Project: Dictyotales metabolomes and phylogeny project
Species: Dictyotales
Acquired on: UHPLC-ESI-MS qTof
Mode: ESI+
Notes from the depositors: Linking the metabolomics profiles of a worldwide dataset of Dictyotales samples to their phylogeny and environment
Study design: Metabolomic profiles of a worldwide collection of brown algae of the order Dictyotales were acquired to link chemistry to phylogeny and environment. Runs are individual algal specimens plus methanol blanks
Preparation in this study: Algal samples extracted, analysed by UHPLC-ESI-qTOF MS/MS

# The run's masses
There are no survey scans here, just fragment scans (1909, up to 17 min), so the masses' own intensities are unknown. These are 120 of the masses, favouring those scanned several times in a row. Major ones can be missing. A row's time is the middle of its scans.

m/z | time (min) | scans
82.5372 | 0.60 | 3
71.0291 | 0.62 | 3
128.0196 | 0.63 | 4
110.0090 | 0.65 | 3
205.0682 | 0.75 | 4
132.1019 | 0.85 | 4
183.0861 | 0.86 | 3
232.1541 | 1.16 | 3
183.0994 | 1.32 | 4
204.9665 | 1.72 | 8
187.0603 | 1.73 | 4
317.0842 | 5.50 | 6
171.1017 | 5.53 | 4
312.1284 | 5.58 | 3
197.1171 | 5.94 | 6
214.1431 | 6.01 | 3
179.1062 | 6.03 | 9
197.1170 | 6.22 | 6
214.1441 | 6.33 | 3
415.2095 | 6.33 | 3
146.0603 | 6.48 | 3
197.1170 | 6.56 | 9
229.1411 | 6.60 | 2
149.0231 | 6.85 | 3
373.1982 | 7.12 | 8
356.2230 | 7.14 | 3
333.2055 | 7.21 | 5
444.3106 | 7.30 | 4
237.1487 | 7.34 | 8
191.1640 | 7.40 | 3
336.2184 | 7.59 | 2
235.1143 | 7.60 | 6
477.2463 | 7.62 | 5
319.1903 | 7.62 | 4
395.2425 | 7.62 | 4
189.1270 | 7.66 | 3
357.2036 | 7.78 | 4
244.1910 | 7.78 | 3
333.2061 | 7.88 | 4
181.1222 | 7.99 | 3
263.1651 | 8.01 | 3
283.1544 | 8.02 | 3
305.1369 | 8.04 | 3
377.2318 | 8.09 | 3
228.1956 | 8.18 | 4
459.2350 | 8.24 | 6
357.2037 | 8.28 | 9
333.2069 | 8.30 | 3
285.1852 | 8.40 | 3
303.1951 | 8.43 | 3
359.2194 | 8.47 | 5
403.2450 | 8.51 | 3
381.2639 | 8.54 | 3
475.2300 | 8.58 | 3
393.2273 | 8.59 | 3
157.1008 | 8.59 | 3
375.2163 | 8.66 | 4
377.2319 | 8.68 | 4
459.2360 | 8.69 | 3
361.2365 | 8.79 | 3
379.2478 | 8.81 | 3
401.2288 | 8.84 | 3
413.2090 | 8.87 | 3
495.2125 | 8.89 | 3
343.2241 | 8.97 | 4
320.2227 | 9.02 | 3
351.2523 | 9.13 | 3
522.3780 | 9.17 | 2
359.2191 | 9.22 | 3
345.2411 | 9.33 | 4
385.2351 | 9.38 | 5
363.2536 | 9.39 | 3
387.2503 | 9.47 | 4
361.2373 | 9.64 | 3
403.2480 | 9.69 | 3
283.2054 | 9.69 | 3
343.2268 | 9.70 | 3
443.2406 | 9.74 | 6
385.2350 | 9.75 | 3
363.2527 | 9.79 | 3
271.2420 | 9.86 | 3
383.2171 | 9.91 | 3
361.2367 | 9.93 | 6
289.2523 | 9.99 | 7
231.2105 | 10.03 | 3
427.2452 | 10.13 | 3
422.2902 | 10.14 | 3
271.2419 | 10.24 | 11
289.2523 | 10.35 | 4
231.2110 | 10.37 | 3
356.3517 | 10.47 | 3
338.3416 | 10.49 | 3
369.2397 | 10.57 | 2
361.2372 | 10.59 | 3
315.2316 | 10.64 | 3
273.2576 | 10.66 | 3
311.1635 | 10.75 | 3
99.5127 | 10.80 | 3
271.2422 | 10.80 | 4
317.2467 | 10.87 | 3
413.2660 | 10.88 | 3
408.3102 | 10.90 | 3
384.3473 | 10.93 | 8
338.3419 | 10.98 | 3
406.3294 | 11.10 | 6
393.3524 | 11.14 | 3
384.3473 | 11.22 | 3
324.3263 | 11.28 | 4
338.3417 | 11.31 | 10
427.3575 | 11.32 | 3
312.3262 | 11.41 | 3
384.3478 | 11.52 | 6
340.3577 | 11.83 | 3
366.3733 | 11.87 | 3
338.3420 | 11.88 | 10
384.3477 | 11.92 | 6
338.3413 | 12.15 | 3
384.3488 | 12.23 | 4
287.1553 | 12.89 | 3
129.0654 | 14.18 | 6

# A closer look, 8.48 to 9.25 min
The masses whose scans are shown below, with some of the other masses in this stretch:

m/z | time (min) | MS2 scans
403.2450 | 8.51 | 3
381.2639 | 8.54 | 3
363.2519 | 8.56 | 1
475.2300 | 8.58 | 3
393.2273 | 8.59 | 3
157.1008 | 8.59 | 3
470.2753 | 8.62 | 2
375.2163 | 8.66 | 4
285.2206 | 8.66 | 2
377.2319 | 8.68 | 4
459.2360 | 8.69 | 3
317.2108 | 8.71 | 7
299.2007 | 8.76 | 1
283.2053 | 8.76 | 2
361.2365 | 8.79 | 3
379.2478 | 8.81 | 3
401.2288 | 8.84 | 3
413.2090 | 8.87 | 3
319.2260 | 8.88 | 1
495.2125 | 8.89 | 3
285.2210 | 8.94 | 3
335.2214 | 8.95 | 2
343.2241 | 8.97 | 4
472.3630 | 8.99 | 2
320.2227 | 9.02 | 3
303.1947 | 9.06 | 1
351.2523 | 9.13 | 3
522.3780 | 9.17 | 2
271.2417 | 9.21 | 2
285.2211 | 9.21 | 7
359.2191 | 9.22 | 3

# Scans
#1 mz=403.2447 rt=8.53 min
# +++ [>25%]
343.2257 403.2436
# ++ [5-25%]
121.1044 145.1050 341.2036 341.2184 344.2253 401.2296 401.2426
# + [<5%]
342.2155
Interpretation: Likely formula C22H36O5 ([M+Na]+, ion C22H36NaO5+).

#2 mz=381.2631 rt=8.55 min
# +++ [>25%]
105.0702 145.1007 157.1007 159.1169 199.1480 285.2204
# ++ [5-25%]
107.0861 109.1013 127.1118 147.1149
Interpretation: Appears at about the same time as scan 1, and the two masses fit one molecule, C22H36O5, as [M+Na]+ there and [M+H]+ here. That would make the ion C22H37O5+.
Ranked candidates for C22H36O5 [M+H]+: C=C1C(OC(C)=O)CC(C(C)CCC(O)C(C)(C)O)C(O)C2C(C)=CCC12 (in silico) (0.06); C=C1CCC(C(C)CCC(O)C(C)(C)O)C(OC(C)=O)C2C1C=CC2(C)O (0.04); other (0.90)
Peak assignments: 285.2204 C20H29O+; 199.1480 C15H19+; 159.1169 C12H15+; 157.1007 C12H13+; 145.1007 C11H13+; 127.1118 C8H15O+; 109.1013 C8H13+; 107.0861 C8H11+; 105.0702 C8H9+

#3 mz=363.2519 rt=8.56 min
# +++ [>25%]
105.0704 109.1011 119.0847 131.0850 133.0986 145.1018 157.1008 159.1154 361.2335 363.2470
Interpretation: Composition C22H35O4+; not identified further.

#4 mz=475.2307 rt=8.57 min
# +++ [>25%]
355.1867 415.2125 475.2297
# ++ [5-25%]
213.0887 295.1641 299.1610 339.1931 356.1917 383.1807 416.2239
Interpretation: Likely formula C24H36O8 ([M+Na]+, ion C24H36NaO8+).
Peak assignments: 475.2297 C24H36NaO8+ precursor; 415.2125 C24H31O6+; 383.1807 C21H28NaO5+ (loss of C3H8O3); 355.1867 C20H28NaO4+; 339.1931 C20H28NaO3+; 299.1610 C17H24NaO3+; 213.0887 C12H14NaO2+

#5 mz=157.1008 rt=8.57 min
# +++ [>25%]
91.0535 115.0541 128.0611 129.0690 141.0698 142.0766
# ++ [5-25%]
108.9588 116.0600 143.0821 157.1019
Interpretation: Composition C12H13+; not identified further.
Peak assignments: 157.1019 C12H13+ precursor; 141.0698 C11H9+ (loss of CH4); 129.0690 C10H9+ (loss of C2H4); 128.0611 C10H8+•; 115.0541 C9H7+ (loss of C3H6); 91.0535 C7H7+ (loss of C5H6)

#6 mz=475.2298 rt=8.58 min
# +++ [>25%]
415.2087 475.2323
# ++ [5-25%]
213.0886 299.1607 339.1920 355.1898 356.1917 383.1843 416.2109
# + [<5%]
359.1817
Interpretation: Likely formula C24H36O8 ([M+Na]+, ion C24H36NaO8+).
Peak assignments: 475.2323 C24H36NaO8+ precursor; 415.2087 C22H32NaO6+ (loss of C2H4O2); 359.1817 C19H28NaO5+; 339.1920 C20H28NaO3+; 299.1607 C17H24NaO3+; 213.0886 C12H14NaO2+

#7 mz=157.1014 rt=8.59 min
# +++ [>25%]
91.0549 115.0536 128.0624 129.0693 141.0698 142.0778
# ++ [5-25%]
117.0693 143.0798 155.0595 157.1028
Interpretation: Composition C12H13+; not identified further.
Peak assignments: 157.1028 C12H13+ precursor; 142.0778 C11H10+•; 141.0698 C11H9+ (loss of CH4); 129.0693 C10H9+ (loss of C2H4); 128.0624 C10H8+•; 117.0693 C9H9+ (loss of C3H4); 115.0536 C9H7+ (loss of C3H6); 91.0549 C7H7+ (loss of C5H6)

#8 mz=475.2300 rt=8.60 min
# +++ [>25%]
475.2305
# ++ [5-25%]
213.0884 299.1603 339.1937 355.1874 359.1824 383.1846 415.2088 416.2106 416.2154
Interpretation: Likely formula C24H36O8 ([M+Na]+, ion C24H36NaO8+).
Peak assignments: 475.2305 C24H36NaO8+ precursor; 416.2154 C22H33NaO6+•; 415.2088 C22H32NaO6+ (loss of C2H4O2); 359.1824 C19H28NaO5+; 355.1874 C20H28NaO4+; 299.1603 C17H24NaO3+; 213.0884 C12H14NaO2+

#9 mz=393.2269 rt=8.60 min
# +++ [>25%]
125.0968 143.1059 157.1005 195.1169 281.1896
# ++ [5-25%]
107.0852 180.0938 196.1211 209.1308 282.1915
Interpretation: Likely formula C22H32O6 ([M+H]+, ion C22H33O6+).
Peak assignments: 281.1896 C20H25O+; 195.1169 C15H15+; 180.0938 C14H12+•; 157.1005 C12H13+; 143.1059 C8H15O2+; 125.0968 C8H13O+; 107.0852 C8H11+

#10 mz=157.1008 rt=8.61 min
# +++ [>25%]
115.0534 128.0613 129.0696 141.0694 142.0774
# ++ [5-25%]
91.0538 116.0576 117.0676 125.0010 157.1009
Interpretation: Composition C12H13+; not identified further.
Peak assignments: 157.1009 C12H13+ precursor; 142.0774 C11H10+•; 141.0694 C11H9+ (loss of CH4); 129.0696 C10H9+ (loss of C2H4); 128.0613 C10H8+•; 115.0534 C9H7+ (loss of C3H6); 91.0538 C7H7+ (loss of C5H6)

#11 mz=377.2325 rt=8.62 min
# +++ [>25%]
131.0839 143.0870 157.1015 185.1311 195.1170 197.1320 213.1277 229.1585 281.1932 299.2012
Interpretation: Composition C22H33O5+; not identified further.
Peak assignments: 299.2012 C20H27O2+ (loss of C2H6O3); 229.1585 C16H21O+; 213.1277 C15H17O+; 197.1320 C15H17+; 195.1170 C15H15+; 157.1015 C12H13+

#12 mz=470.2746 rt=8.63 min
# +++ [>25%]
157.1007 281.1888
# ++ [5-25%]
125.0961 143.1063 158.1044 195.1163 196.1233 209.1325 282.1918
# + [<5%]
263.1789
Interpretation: Appears at about the same time as scan 4, and together they fit one molecule, C24H36O8, as [M+Na]+ there and [M+NH4]+ here. So this ion is probably C24H40NO8+.
Peak assignments: 209.1325 C16H17+; 195.1163 C15H15+; 157.1007 C12H13+; 143.1063 C8H15O2+; 125.0961 C8H13O+

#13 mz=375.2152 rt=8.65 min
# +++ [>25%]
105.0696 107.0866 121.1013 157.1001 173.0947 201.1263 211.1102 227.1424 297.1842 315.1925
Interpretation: Composition C22H31O5+; not identified further.
Peak assignments: 297.1842 C20H25O2+ (loss of C2H6O3); 227.1424 C16H19O+; 201.1263 C14H17O+; 121.1013 C9H13+; 105.0696 C8H9+

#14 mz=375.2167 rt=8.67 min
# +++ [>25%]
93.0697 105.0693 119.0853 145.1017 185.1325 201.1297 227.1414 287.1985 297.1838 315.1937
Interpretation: Composition C22H31O5+; not identified further.
Peak assignments: 315.1937 C20H27O3+ (loss of C2H4O2); 297.1838 C20H25O2+ (loss of C2H6O3); 185.1325 C14H17+; 145.1017 C11H13+; 119.0853 C9H11+; 105.0693 C8H9+; 93.0697 C7H9+

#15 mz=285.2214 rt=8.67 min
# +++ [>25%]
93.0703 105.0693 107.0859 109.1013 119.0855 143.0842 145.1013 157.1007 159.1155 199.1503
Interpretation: Composition C20H29O+; not identified further.
Peak assignments: 157.1007 C12H13+; 145.1013 C11H13+; 119.0855 C9H11+; 109.1013 C8H13+; 107.0859 C8H11+; 105.0693 C8H9+; 93.0703 C7H9+

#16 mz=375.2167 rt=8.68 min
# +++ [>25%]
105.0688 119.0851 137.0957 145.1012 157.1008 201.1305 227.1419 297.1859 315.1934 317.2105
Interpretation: Composition C22H31O5+; not identified further.
Peak assignments: 317.2105 C20H29O3+ (loss of C2H2O2); 297.1859 C20H25O2+ (loss of C2H6O3); 227.1419 C16H19O+; 157.1008 C12H13+; 145.1012 C11H13+; 137.0957 C9H13O+; 119.0851 C9H11+

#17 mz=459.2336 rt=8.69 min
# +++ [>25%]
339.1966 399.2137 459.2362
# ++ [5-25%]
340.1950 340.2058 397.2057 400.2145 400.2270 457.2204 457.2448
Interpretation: Ion formula probably C24H36NaO7+.
Peak assignments: 459.2362 C24H36NaO7+ precursor; 399.2137 C22H32NaO5+ (loss of C2H4O2); 339.1966 C22H27O3+

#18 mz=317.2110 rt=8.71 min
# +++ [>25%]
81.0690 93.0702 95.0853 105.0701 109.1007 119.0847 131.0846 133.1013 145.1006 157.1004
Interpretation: Composition C20H29O3+; not identified further.
Peak assignments: 157.1004 C12H13+; 145.1006 C11H13+; 133.1013 C10H13+; 131.0846 C10H11+; 119.0847 C9H11+; 109.1007 C8H13+; 105.0701 C8H9+; 95.0853 C7H11+; 93.0702 C7H9+; 81.0690 C6H9+

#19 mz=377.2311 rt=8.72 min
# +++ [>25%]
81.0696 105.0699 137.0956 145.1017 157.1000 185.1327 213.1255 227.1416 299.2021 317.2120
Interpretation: Likely formula C22H32O5 ([M+H]+, ion C22H33O5+).
Peak assignments: 317.2120 C20H29O3+ (loss of C2H4O2); 299.2021 C20H27O2+ (loss of C2H6O3); 185.1327 C14H17+; 145.1017 C11H13+; 137.0956 C9H13O+; 105.0699 C8H9+; 81.0696 C6H9+

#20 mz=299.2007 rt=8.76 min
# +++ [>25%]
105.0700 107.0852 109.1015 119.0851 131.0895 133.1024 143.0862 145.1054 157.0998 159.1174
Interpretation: Composition C20H27O2+; not identified further.
Peak assignments: 159.1174 C12H15+; 143.0862 C11H11+; 119.0851 C9H11+; 109.1015 C8H13+; 107.0852 C8H11+; 105.0700 C8H9+

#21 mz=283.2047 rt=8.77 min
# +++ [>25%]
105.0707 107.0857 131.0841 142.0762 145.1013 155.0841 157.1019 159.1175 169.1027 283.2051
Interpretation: Composition C20H27O+; not identified further.
Peak assignments: 283.2051 C20H27O+ precursor; 159.1175 C12H15+; 157.1019 C12H13+; 145.1013 C11H13+; 107.0857 C8H11+; 105.0707 C8H9+

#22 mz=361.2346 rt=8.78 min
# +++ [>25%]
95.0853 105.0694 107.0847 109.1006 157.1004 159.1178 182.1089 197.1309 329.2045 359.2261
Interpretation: Ion formula probably C20H34NaO4+.
Peak assignments: 182.1089 C14H14+•; 157.1004 C12H13+; 109.1006 C8H13+; 107.0847 C8H11+; 105.0694 C8H9+; 95.0853 C7H11+

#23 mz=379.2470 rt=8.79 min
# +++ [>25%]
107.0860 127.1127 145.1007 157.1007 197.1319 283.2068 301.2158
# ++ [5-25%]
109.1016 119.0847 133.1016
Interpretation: Likely formula C22H34O5 ([M+H]+, ion C22H35O5+).
Peak assignments: 301.2158 C20H29O2+ (loss of C2H6O3); 283.2068 C20H27O+; 197.1319 C15H17+; 157.1007 C12H13+; 145.1007 C11H13+; 133.1016 C10H13+; 127.1127 C8H15O+; 119.0847 C9H11+; 109.1016 C8H13+; 107.0860 C8H11+

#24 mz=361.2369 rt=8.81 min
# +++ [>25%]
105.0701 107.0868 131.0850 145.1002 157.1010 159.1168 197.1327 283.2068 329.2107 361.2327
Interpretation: Composition C22H33O4+; not identified further.
Peak assignments: 329.2107 C21H29O3+ (loss of CH4O); 283.2068 C20H27O+ (loss of C2H6O3); 197.1327 C15H17+; 159.1168 C12H15+; 157.1010 C12H13+; 145.1002 C11H13+; 131.0850 C10H11+; 105.0701 C8H9+

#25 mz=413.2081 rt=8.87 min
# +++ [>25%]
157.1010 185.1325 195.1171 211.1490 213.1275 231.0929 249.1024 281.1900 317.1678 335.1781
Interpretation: Low-mass fragments fit 157.1010 C12H13+.

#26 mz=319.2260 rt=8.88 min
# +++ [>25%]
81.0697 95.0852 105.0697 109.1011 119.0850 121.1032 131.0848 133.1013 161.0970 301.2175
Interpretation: Composition C20H31O3+; not identified further.
Peak assignments: 301.2175 C20H29O2+ (loss of H2O); 161.0970 C11H13O+; 133.1013 C10H13+; 131.0848 C10H11+; 119.0850 C9H11+; 109.1011 C8H13+; 105.0697 C8H9+; 95.0852 C7H11+; 81.0697 C6H9+

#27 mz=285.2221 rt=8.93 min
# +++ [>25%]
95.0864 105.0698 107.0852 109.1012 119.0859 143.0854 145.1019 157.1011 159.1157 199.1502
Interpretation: Composition C20H29O+; not identified further.
Peak assignments: 157.1011 C12H13+; 145.1019 C11H13+; 143.0854 C11H11+; 119.0859 C9H11+; 109.1012 C8H13+; 107.0852 C8H11+; 105.0698 C8H9+; 95.0864 C7H11+

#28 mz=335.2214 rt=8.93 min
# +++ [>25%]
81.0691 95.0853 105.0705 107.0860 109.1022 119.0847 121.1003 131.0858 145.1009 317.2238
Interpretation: Composition C20H31O4+; not identified further.
Peak assignments: 145.1009 C11H13+; 131.0858 C10H11+; 121.1003 C9H13+; 119.0847 C9H11+; 107.0860 C8H11+; 105.0705 C8H9+; 95.0853 C7H11+; 81.0691 C6H9+

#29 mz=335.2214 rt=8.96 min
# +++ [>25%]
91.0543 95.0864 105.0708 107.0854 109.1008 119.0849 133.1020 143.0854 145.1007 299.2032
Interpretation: Composition C20H31O4+; not identified further.
Peak assignments: 145.1007 C11H13+; 143.0854 C11H11+; 133.1020 C10H13+; 119.0849 C9H11+; 109.1008 C8H13+; 107.0854 C8H11+; 105.0708 C8H9+; 95.0864 C7H11+; 91.0543 C7H7+

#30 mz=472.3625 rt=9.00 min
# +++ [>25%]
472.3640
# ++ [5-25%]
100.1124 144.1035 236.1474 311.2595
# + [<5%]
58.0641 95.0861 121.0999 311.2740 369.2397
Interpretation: Ion formula probably C26H50NO6+.

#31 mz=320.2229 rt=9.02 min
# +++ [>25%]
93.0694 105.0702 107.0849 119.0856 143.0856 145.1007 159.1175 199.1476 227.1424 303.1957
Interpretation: Likely formula C19H26O3 ([M+NH4]+, ion C19H30NO3+).
Peak assignments: 303.1957 C19H27O3+ (loss of NH3); 227.1424 C16H19O+; 199.1476 C15H19+; 159.1175 C12H15+; 145.1007 C11H13+; 143.0856 C11H11+; 119.0856 C9H11+; 107.0849 C8H11+; 105.0702 C8H9+; 93.0694 C7H9+

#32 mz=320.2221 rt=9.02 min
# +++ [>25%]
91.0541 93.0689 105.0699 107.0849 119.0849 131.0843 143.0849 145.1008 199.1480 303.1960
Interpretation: Likely formula C19H26O3 ([M+NH4]+, ion C19H30NO3+).
Peak assignments: 303.1960 C19H27O3+ (loss of NH3); 199.1480 C15H19+; 145.1008 C11H13+; 143.0849 C11H11+; 119.0849 C9H11+; 107.0849 C8H11+; 105.0699 C8H9+; 93.0689 C7H9+; 91.0541 C7H7+

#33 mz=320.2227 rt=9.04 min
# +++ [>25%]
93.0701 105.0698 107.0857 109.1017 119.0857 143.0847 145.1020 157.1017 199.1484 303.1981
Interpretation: Likely formula C19H26O3 ([M+NH4]+, ion C19H30NO3+).
Peak assignments: 199.1484 C15H19+; 157.1017 C12H13+; 145.1020 C11H13+; 143.0847 C11H11+; 119.0857 C9H11+; 109.1017 C8H13+; 107.0857 C8H11+; 105.0698 C8H9+; 93.0701 C7H9+

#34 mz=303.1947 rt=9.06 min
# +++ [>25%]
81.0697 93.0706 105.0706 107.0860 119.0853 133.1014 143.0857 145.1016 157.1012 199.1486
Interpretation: Composition C19H27O3+; not identified further.
Peak assignments: 199.1486 C15H19+; 157.1012 C12H13+; 145.1016 C11H13+; 143.0857 C11H11+; 133.1014 C10H13+; 119.0853 C9H11+; 107.0860 C8H11+; 105.0706 C8H9+; 93.0706 C7H9+; 81.0697 C6H9+

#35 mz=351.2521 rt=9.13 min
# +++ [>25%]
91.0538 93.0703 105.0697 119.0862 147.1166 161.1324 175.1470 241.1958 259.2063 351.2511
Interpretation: Composition C21H35O4+; not identified further.
Peak assignments: 351.2511 C21H35O4+ precursor; 259.2063 C18H27O+ (loss of C3H8O3); 241.1958 C18H25+; 161.1324 C12H17+; 147.1166 C11H15+; 119.0862 C9H11+; 105.0697 C8H9+; 93.0703 C7H9+; 91.0538 C7H7+

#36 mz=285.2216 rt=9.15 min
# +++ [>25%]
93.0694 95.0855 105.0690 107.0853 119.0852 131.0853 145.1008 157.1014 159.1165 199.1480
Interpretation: Composition C20H29O+; not identified further.
Peak assignments: 199.1480 C15H19+ (loss of C5H10O); 159.1165 C12H15+; 157.1014 C12H13+; 145.1008 C11H13+; 131.0853 C10H11+; 119.0852 C9H11+; 107.0853 C8H11+; 105.0690 C8H9+; 95.0855 C7H11+; 93.0694 C7H9+

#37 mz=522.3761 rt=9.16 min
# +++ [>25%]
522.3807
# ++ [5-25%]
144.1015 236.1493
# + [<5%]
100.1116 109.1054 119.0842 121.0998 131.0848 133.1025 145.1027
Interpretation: Lipid: LDGTS 20:4 (C30H51NO6, [M+H]+).
Peak assignments: 522.3807 C30H52NO6+ precursor; 236.1493 C10H22NO5+; 144.1015 C7H14NO2+; 131.0848 C10H11+; 100.1116 C6H14N+

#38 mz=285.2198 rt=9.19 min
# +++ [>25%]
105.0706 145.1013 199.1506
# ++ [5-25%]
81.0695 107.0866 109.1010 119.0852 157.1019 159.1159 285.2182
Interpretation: Composition C20H29O+; not identified further.
Peak assignments: 285.2182 C20H29O+ precursor; 159.1159 C12H15+; 157.1019 C12H13+; 145.1013 C11H13+; 119.0852 C9H11+; 109.1010 C8H13+; 105.0706 C8H9+; 81.0695 C6H9+

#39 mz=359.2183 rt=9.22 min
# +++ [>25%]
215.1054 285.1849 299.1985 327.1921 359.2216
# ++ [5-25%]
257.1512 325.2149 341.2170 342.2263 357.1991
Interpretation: Composition C20H32NaO4+; not identified further.
Peak assignments: 359.2216 C20H32NaO4+ precursor; 327.1921 C19H28NaO3+ (loss of CH4O); 299.1985 C18H28NaO2+ (loss of C2H4O2); 285.1849 C19H25O2+; 257.1512 C15H22NaO2+; 215.1054 C12H16NaO2+

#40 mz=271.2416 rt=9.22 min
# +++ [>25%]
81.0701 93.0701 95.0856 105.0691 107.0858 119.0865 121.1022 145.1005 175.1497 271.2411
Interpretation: Composition C20H31+; not identified further.
Peak assignments: 271.2411 C20H31+ precursor; 145.1005 C11H13+; 119.0865 C9H11+; 107.0858 C8H11+; 105.0691 C8H9+; 95.0856 C7H11+; 93.0701 C7H9+; 81.0701 C6H9+

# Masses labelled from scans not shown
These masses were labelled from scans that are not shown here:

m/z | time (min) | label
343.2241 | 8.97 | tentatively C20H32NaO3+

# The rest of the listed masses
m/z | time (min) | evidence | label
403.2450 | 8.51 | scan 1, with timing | probably [M+Na]+ of the molecule that gives 381.2639 (C22H36O5)
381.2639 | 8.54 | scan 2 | probably C22H36O5 [M+H]+
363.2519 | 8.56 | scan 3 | probably C22H35O4+
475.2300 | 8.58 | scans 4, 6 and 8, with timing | probably [M+Na]+ of the molecule that gives 470.2753 (C24H36O8)
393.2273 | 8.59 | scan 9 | probably C22H32O6 [M+H]+
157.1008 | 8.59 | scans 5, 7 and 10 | C12H13+
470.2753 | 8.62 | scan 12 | probably C24H36O8 [M+NH4]+
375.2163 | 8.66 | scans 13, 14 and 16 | C22H31O5+
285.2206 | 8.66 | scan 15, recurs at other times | C20H29O+ (perhaps background, or a peak's tail)
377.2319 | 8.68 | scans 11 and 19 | probably C22H32O5 [M+H]+
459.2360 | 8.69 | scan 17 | tentatively C24H36NaO7+
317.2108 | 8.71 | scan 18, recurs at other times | C20H29O3+ (perhaps background, or a peak's tail)
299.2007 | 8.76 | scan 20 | C20H27O2+
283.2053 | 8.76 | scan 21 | C20H27O+
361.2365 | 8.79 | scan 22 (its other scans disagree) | tentatively C20H34NaO4+
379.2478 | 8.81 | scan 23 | probably C22H34O5 [M+H]+
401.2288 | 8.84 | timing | probably [M+Na]+ of the molecule that gives 379.2478 (C22H34O5)
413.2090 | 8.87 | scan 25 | no label
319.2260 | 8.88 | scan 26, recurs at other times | C20H31O3+ (perhaps background, or a peak's tail)
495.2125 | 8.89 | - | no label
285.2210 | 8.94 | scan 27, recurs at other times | C20H29O+ (perhaps background, or a peak's tail)
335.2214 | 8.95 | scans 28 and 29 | C20H31O4+
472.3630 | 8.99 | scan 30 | tentatively C26H50NO6+
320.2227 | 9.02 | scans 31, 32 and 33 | probably C19H26O3 [M+NH4]+
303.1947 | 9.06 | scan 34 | C19H27O3+
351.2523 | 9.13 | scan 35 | C21H35O4+
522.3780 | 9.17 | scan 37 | LDGTS 20:4, C30H51NO6 [M+H]+
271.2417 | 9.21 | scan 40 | C20H31+
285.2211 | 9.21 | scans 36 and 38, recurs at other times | C20H29O+ (perhaps background, or a peak's tail)
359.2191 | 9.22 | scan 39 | C20H32NaO4+

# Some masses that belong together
- At 8.54 min, 2 masses probably come from one molecule, C22H36O5: 381.2639 [M+H]+ and 403.2450 [M+Na]+.
- At 8.62 min, 2 masses probably come from one molecule, C24H36O8: 470.2753 [M+NH4]+ and 475.2300 [M+Na]+.
- At 8.81 min, 2 masses probably come from one molecule, C22H34O5: 379.2478 [M+H]+ and 401.2288 [M+Na]+.